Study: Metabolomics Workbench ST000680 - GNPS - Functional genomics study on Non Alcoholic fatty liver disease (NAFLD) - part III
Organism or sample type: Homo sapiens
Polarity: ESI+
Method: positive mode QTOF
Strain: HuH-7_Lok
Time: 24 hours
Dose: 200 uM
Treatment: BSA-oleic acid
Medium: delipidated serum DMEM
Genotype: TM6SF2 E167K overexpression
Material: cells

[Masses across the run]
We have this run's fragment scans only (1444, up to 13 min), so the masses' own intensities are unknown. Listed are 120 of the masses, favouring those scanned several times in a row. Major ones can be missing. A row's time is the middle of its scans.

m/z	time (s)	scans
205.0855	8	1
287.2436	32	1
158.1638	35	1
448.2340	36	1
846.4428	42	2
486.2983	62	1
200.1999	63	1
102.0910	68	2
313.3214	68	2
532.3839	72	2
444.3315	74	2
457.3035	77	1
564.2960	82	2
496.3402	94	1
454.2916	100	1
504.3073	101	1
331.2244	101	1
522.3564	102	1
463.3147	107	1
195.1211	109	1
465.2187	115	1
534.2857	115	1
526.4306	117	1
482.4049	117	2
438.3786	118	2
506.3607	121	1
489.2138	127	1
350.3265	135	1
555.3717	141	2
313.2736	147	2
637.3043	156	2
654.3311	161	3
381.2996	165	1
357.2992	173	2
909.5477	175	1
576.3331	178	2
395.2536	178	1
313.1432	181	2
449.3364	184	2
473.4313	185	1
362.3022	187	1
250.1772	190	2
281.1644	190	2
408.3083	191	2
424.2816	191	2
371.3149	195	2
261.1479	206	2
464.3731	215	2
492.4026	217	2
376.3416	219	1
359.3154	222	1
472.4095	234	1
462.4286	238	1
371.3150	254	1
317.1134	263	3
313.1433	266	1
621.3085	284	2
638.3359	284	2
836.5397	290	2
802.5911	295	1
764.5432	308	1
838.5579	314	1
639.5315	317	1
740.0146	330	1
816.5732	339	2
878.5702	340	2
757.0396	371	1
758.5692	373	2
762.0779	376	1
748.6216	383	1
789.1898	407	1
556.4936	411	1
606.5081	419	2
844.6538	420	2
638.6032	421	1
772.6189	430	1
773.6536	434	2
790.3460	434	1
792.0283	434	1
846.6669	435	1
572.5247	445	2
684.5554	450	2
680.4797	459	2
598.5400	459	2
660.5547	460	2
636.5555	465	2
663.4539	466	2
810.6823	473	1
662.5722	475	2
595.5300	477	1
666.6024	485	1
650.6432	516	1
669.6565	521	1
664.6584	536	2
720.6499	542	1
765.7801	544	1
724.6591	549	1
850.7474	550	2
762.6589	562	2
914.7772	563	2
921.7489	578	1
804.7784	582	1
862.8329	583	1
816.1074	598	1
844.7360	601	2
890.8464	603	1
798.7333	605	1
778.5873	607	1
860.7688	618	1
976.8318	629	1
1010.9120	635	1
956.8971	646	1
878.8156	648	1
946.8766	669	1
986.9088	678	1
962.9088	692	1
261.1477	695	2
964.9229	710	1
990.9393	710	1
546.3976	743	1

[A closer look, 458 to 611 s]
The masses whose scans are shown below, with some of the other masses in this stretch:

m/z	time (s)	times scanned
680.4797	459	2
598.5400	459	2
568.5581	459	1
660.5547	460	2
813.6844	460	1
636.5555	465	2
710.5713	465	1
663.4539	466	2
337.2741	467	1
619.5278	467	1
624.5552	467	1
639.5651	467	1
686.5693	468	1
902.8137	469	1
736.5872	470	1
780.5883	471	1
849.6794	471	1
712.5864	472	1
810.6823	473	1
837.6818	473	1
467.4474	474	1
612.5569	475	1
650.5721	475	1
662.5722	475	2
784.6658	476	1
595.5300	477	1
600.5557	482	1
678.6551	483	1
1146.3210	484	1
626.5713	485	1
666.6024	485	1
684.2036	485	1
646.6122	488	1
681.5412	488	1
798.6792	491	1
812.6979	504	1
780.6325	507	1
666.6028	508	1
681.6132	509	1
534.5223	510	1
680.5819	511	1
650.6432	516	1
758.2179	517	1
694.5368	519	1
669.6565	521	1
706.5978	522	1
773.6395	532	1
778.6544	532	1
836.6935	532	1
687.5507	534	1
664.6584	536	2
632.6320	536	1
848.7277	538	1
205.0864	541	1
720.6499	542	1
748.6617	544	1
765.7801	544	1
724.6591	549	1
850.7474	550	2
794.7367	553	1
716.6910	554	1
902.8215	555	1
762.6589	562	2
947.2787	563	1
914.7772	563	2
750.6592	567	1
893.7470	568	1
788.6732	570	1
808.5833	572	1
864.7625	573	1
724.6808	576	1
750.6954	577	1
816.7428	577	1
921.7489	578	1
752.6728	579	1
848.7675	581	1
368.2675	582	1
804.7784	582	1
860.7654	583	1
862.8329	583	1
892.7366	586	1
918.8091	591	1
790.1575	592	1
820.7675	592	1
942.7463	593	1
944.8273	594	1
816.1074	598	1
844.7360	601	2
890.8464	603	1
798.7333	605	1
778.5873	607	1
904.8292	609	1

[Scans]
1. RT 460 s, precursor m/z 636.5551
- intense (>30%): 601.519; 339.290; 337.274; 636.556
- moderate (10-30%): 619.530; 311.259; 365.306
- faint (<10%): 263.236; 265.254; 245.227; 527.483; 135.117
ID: [M+NH4]+ of DG 18:1_18:2, C39H70O5 (rule-based lipid annotation). Chain lengths come from the fragments; sn-positions and double-bond positions are open.
Fragment ions:
  636.556: precursor
  619.530: C39H71O5+ loss of NH3
  601.519: C39H69O4+ loss of H2O + NH3
  365.306: C23H41O3+
  339.290: C21H39O3+
  337.274: C21H37O3+
  311.259: C19H35O3+

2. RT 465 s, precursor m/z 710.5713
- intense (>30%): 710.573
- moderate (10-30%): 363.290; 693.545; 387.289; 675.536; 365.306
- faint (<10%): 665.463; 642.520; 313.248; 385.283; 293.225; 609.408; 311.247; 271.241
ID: Fragments are those of a diacylglycerol. Mass fits DG 42:8, C45H72O5, as [M+NH4]+. Only the total of carbons and double bonds is known.
Fragment ions:
  710.573: precursor
  693.545: C45H73O5+ loss of NH3
  675.536: C45H71O4+ loss of H2O + NH3
  387.289: C25H39O3+
  365.306: C23H41O3+
  363.290: C23H39O3+
  293.225: C22H29+
  271.241: C20H31+

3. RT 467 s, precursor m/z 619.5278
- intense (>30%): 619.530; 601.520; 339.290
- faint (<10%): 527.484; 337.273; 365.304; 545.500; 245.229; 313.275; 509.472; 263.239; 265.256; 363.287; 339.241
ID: Comes out with scan 1, and together they fit one molecule, C39H70O5, as [M+NH4]+ there and [M+H]+ here. The ion is then C39H71O5+.
Fragment ions:
  619.530: precursor
  601.520: C39H69O4+ loss of H2O
  527.484: C36H63O2+ loss of C3H8O3
  339.290: C21H39O3+
  337.273: C21H37O3+

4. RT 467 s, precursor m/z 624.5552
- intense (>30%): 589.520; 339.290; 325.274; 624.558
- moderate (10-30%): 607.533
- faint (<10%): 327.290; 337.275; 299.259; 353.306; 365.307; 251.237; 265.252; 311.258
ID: Lipid: DG 17:1_18:1 (C38H70O5, [M+NH4]+).
Fragment ions:
  624.558: precursor
  607.533: C38H71O5+ loss of NH3
  589.520: C38H69O4+ loss of H2O + NH3
  339.290: C21H39O3+
  327.290: C20H39O3+
  325.274: C20H37O3+

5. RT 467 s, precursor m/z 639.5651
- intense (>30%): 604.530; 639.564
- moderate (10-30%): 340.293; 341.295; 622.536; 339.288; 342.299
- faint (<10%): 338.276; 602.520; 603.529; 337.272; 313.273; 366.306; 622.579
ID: Ion formula C38H75N2O5+; adduct and structure open. This ion alone may not settle the call. (p = 0.97).
Fragment ions:
  639.564: precursor
  622.536: C38H72NO5+ loss of NH3
  604.530: C38H70NO4+ loss of H2O + NH3
  341.295: C23H37N2+
  339.288: C21H39O3+

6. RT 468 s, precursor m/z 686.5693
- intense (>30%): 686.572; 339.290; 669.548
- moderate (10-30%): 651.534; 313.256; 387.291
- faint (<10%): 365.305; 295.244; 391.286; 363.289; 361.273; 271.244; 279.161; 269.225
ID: Lipid: DG 18:1_22:5 (C43H72O5, [M+NH4]+). Chain lengths come from the fragments; sn-positions and double-bond positions are open.
Fragment ions:
  686.572: precursor
  669.548: C43H73O5+ loss of NH3
  651.534: C43H71O4+ loss of H2O + NH3
  391.286: C24H39O4+
  387.291: C25H39O3+
  365.305: C23H41O3+
  339.290: C21H39O3+

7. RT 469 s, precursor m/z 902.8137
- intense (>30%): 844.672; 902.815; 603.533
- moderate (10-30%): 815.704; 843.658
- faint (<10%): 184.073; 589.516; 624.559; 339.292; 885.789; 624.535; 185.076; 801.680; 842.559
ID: Ion formula C57H108NO6+; adduct and structure open.

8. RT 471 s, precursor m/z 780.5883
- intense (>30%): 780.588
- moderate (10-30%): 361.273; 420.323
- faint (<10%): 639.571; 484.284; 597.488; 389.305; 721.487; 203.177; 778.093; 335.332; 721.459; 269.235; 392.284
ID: Likely formula C45H82NO7P ([M+H]+, ion C45H83NO7P+). (p = 0.98).
Fragment ions:
  780.588: precursor
  639.571: C43H75O3+
  484.284: C25H43NO6P+
  389.305: C25H41O3+
  361.273: C23H37O3+
  335.332: C23H43O+

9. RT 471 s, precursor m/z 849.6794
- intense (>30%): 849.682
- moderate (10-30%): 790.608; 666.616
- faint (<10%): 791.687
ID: [M+Na]+ of SM 43:2;O2, C48H95N2O6P. (p = 0.94).
Fragment ions:
  849.682: precursor
  790.608: C45H86NNaO6P+ loss of C3H9N

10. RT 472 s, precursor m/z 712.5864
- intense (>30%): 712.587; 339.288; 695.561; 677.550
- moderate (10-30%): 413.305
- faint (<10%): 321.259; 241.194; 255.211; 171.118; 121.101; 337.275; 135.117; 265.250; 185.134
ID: The fragments point to diacylglycerol: DG 18:1_24:6, C45H74O5, [M+NH4]+.
Fragment ions:
  712.587: precursor
  695.561: C45H75O5+ loss of NH3
  677.550: C45H73O4+ loss of H2O + NH3
  413.305: C27H41O3+
  339.288: C21H39O3+
  321.259: C24H33+
  241.194: C18H25+

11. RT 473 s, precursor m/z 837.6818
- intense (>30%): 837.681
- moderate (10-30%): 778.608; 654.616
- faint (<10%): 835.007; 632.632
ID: [M+Na]+ of SM 42:1;O2, C47H95N2O6P. (p = 0.94).
Fragment ions:
  837.681: precursor
  778.608: C44H86NNaO6P+ loss of C3H9N

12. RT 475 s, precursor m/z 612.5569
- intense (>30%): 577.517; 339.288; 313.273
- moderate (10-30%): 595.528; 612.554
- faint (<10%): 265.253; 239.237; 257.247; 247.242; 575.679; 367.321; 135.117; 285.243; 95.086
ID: DG 16:0_18:1, C37H70O5, [M+NH4]+; diacylglycerol by its class-specific fragments. Chain lengths come from the fragments; sn-positions and double-bond positions are open.
Fragment ions:
  612.554: precursor
  595.528: C37H71O5+ loss of NH3
  577.517: C37H69O4+ loss of H2O + NH3
  339.288: C21H39O3+
  313.273: C19H37O3+
  265.253: C18H33O+
  239.237: C16H31O+

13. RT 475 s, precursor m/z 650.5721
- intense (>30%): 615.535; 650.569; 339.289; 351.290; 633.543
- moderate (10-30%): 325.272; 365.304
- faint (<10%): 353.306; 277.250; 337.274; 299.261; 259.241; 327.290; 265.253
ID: [M+NH4]+ of DG 18:1_19:2, C40H72O5 (rule-based lipid annotation).
Fragment ions:
  650.569: precursor
  633.543: C40H73O5+ loss of NH3
  615.535: C40H71O4+ loss of H2O + NH3
  365.304: C23H41O3+
  351.290: C22H39O3+
  339.289: C21H39O3+
  325.272: C20H37O3+

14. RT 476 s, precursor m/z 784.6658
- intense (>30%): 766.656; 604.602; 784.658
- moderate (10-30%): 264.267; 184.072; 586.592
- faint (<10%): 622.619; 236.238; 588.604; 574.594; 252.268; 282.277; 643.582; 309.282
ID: Likely formula C46H89NO8 ([M+H]+, ion C46H90NO8+). (p = 1.00).
Fragment ions:
  784.658: precursor
  766.656: C46H88NO7+ loss of H2O
  604.602: C40H78NO2+
  586.592: C40H76NO+
  264.267: C18H34N+
  236.238: C16H30N+

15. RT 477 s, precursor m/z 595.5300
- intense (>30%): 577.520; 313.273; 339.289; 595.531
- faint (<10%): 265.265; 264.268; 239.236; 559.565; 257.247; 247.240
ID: Comes out with scan 12, and together they fit one molecule, C37H70O5, as [M+NH4]+ there and [M+H]+ here. So this ion is probably C37H71O5+.
Fragment ions:
  595.531: precursor
  577.520: C37H69O4+ loss of H2O
  339.289: C21H39O3+
  313.273: C19H37O3+

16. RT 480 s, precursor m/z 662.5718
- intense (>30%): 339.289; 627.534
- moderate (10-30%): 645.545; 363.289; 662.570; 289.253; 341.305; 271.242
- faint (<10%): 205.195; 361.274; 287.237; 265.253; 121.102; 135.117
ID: diacylglycerol; DG 18:1_20:3; C41H72O5; [M+NH4]+. Chain lengths come from the fragments; sn-positions and double-bond positions are open.
Fragment ions:
  662.570: precursor
  645.545: C41H73O5+ loss of NH3
  627.534: C41H71O4+ loss of H2O + NH3
  363.289: C23H39O3+
  341.305: C21H41O3+
  339.289: C21H39O3+
  289.253: C20H33O+
  271.242: C20H31+
  205.195: C15H25+

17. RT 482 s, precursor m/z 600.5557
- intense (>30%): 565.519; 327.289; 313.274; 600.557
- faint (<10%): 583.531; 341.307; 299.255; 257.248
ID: The fragments point to diacylglycerol: DG 16:0_17:0, C36H70O5, [M+NH4]+. Branching and the place of the chain on the backbone are not determined.
Fragment ions:
  600.557: precursor
  583.531: C36H71O5+ loss of NH3
  565.519: C36H69O4+ loss of H2O + NH3
  327.289: C20H39O3+
  313.274: C19H37O3+

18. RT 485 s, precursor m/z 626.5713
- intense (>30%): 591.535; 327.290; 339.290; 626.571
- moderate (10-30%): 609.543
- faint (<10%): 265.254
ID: [M+NH4]+ of DG 17:0_18:1, C38H72O5 (rule-based lipid annotation). Chain lengths come from the fragments; sn-positions and double-bond positions are open.
Fragment ions:
  626.571: precursor
  609.543: C38H73O5+ loss of NH3
  591.535: C38H71O4+ loss of H2O + NH3
  339.290: C21H39O3+
  327.290: C20H39O3+

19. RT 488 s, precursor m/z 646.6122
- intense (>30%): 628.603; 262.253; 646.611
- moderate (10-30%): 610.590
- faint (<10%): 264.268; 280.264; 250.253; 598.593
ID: Likely formula C42H79NO3 ([M+H]+, ion C42H80NO3+). (p = 0.99). Likely class: Sphingolipids.
Fragment ions:
  646.611: precursor
  628.603: C42H78NO2+ loss of H2O
  610.590: C42H76NO+ loss of 2 H2O
  280.264: C18H34NO+
  264.268: C18H34N+
  262.253: C18H32N+

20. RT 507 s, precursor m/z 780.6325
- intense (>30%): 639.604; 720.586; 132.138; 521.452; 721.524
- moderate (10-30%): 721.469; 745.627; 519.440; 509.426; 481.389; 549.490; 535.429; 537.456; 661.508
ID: Small ions: 132.138 C7H18NO+. No formula scored well. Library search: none.

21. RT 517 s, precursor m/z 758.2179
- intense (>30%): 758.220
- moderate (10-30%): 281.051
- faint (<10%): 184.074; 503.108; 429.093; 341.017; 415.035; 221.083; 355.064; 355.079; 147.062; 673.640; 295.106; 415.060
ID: Likely siloxane background ion. (p = 0.95)

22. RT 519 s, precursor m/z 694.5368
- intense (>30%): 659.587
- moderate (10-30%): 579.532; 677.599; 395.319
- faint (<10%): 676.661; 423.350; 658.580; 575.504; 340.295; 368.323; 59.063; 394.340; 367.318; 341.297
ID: Best ion formula, uncertain: C37H77NO8P+. This ion alone may not settle the call.

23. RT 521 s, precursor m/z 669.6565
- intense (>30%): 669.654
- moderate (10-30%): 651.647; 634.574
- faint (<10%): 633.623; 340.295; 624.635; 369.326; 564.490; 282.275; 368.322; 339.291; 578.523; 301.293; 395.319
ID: Precursor loses H2O to 651.647, CH3NO to 624.635. No formula scored well. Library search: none.

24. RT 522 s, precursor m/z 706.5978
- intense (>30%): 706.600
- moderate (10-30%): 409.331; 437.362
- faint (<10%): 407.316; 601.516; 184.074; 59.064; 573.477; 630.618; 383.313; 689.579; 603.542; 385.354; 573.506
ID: Tentative formulas, best first: C43H80NO6+, score 0.63. If right, neutral C43H76O6, [M+NH4]+. Under C43H80NO6+: peaks explained: 601.516 C39H69O4+, 437.362 C27H49O4+, 409.331 C25H45O4+, 407.316 C25H43O4+, 383.313 C23H43O4+. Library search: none.

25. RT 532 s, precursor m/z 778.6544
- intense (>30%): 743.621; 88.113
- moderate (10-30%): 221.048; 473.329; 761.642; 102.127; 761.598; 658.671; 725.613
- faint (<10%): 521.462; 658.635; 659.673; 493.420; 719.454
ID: Best ion formula, uncertain: C47H88NO7+. The call may need more than this one scan.

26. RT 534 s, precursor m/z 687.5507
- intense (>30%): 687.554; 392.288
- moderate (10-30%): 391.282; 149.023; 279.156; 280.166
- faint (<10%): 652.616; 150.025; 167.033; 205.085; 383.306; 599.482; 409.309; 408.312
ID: Best ion formula, uncertain: C41H76NaO6+.
Fragment ions:
  687.554: precursor
  280.166: C16H24O4+•
  279.156: C14H24NaO4+
  167.033: C8H7O4+
  149.023: C8H5O3+

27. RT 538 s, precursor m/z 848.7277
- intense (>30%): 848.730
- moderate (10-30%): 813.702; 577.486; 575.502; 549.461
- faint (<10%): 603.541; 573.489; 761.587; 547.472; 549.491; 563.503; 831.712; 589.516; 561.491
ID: Best ion formula, uncertain: C52H98NO7+. (p = 0.77).
Fragment ions:
  848.730: precursor
  831.712: C52H95O7+ loss of NH3
  813.702: C52H93O6+ loss of H2O + NH3
  589.516: C38H69O4+
  575.502: C37H67O4+
  573.489: C37H65O4+
  563.503: C36H67O4+
  549.491: C35H65O4+
  547.472: C35H63O4+

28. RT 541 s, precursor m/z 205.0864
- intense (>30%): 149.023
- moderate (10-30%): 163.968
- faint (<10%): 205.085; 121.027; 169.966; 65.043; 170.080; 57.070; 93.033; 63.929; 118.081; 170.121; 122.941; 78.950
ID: [M+H-H2O]+ of C12H14O4; probably Monobutyl phthalate, CCCCOC(=O)c1ccccc1C(=O)O or a near isomer. (p = 0.82). Likely class: Benzene and substituted derivatives.
Ranked candidates for C12H14O4 [M+H-H2O]+:
  Monobutyl phthalate, CCCCOC(=O)c1ccccc1C(=O)O (39%)
  something else (61%)
Fragment ions:
  205.085: precursor
  149.023: C8H5O3+ loss of C4H8
  121.027: C7H5O2+ loss of C5H8O

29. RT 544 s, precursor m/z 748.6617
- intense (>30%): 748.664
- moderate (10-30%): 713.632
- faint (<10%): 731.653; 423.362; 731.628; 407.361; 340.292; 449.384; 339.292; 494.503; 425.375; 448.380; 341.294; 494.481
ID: No formula scored well. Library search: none.

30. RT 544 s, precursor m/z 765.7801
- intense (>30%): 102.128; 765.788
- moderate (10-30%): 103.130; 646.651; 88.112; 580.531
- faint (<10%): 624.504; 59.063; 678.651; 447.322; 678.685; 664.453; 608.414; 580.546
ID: Small ions: 102.128 C6H16N+, 88.112 C5H14N+. No formula scored well. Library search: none.

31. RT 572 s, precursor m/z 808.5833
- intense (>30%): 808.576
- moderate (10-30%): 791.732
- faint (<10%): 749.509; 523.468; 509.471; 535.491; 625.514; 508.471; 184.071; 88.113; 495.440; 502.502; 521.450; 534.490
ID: Precursor loses C3H9N to 749.509. Small ions: 88.113 C5H14N+. No formula scored well. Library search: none.

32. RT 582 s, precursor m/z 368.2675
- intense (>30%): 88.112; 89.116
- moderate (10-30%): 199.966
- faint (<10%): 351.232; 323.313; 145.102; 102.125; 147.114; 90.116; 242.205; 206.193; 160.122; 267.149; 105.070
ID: Small ions: 145.102 C11H13+, 105.070 C8H9+, 88.112 C5H14N+. No formula scored well. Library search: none.

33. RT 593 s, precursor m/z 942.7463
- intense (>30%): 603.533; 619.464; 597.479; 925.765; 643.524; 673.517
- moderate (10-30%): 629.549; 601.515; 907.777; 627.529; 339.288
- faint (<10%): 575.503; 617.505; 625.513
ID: Likely formula C61H96O6 ([M+NH4]+, ion C61H100NO6+).

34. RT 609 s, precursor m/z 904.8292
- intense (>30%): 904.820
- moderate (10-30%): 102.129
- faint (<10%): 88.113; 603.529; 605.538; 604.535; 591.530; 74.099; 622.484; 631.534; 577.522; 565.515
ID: Small ions: 102.129 C6H16N+, 88.113 C5H14N+. No formula scored well. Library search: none.

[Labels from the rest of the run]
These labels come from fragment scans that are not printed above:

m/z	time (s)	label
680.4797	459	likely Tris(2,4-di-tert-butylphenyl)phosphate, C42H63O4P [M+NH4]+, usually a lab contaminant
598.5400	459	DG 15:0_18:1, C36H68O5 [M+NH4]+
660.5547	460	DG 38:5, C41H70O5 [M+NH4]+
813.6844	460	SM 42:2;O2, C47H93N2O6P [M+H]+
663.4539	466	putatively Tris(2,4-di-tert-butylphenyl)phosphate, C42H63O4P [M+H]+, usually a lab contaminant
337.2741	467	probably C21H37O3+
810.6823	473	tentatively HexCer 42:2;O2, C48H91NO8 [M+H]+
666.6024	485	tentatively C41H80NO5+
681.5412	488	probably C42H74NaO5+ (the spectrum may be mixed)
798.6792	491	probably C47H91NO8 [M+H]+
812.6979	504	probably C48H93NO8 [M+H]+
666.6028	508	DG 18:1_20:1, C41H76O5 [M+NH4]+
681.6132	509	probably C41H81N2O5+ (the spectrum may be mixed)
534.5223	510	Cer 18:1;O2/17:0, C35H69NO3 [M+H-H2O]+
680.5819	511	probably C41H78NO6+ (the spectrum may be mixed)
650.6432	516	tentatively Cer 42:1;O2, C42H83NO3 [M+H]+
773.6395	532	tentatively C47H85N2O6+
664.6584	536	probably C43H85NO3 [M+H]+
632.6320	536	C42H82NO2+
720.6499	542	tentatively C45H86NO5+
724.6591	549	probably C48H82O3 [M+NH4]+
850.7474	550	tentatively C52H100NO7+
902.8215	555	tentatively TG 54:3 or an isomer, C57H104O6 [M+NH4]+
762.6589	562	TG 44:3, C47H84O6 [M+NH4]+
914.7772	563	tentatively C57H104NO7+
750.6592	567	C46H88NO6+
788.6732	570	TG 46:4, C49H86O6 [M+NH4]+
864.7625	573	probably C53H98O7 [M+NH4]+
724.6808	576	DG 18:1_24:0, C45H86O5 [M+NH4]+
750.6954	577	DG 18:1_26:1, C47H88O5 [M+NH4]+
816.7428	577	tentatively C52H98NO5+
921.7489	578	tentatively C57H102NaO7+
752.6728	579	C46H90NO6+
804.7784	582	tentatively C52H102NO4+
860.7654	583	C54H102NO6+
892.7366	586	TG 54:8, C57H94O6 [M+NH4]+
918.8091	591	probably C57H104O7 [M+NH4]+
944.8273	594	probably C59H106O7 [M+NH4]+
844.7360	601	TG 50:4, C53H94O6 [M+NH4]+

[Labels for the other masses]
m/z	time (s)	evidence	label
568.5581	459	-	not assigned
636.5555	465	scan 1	DG 18:1_18:2, C39H70O5 [M+NH4]+
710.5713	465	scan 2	DG 42:8, C45H72O5 [M+NH4]+
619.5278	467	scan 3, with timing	probably [M+H]+ of the molecule that gives 636.5555 (DG 18:1_18:2)
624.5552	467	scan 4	DG 17:1_18:1, C38H70O5 [M+NH4]+
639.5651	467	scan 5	probably C38H75N2O5+
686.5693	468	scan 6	DG 18:1_22:5, C43H72O5 [M+NH4]+
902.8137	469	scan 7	probably C57H108NO6+
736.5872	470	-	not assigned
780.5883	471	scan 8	probably C45H82NO7P [M+H]+
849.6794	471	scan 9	SM 43:2;O2, C48H95N2O6P [M+Na]+
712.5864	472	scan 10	DG 18:1_24:6, C45H74O5 [M+NH4]+
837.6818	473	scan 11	SM 42:1;O2, C47H95N2O6P [M+Na]+
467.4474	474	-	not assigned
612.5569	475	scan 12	DG 16:0_18:1, C37H70O5 [M+NH4]+
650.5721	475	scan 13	DG 18:1_19:2, C40H72O5 [M+NH4]+
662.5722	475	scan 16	DG 18:1_20:3, C41H72O5 [M+NH4]+
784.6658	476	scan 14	probably C46H89NO8 [M+H]+
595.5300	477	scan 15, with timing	probably [M+H]+ of the molecule that gives 612.5569 (DG 16:0_18:1)
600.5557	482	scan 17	DG 16:0_17:0, C36H70O5 [M+NH4]+
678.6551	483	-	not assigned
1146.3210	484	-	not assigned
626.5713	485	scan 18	DG 17:0_18:1, C38H72O5 [M+NH4]+
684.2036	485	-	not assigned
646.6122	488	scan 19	probably C42H79NO3 [M+H]+
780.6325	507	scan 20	not assigned
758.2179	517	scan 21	probably a siloxane background ion
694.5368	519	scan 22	tentatively C37H77NO8P+
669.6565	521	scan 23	not assigned
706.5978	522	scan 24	not assigned
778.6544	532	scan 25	tentatively C47H88NO7+
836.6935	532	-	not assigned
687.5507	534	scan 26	tentatively C41H76NaO6+
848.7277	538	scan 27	tentatively C52H98NO7+
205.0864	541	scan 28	likely Monobutyl phthalate or an isomer, C12H14O4 [M+H-H2O]+, usually a lab contaminant
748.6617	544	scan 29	not assigned
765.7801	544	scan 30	not assigned
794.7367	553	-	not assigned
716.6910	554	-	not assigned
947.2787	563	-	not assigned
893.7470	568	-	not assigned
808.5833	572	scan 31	not assigned
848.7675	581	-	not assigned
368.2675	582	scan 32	not assigned
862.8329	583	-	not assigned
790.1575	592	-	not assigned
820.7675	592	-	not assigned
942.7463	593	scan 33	probably C61H96O6 [M+NH4]+
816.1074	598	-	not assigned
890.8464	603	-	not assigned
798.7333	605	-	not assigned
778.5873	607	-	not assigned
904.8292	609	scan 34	not assigned

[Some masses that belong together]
- At 465 s, 2 masses probably come from one molecule, DG 18:1_18:2 (C39H70O5): 636.5555 [M+NH4]+ and 619.5278 [M+H]+.
- At 475 s, 2 masses probably come from one molecule, DG 16:0_18:1 (C37H70O5): 612.5569 [M+NH4]+ and 595.5300 [M+H]+.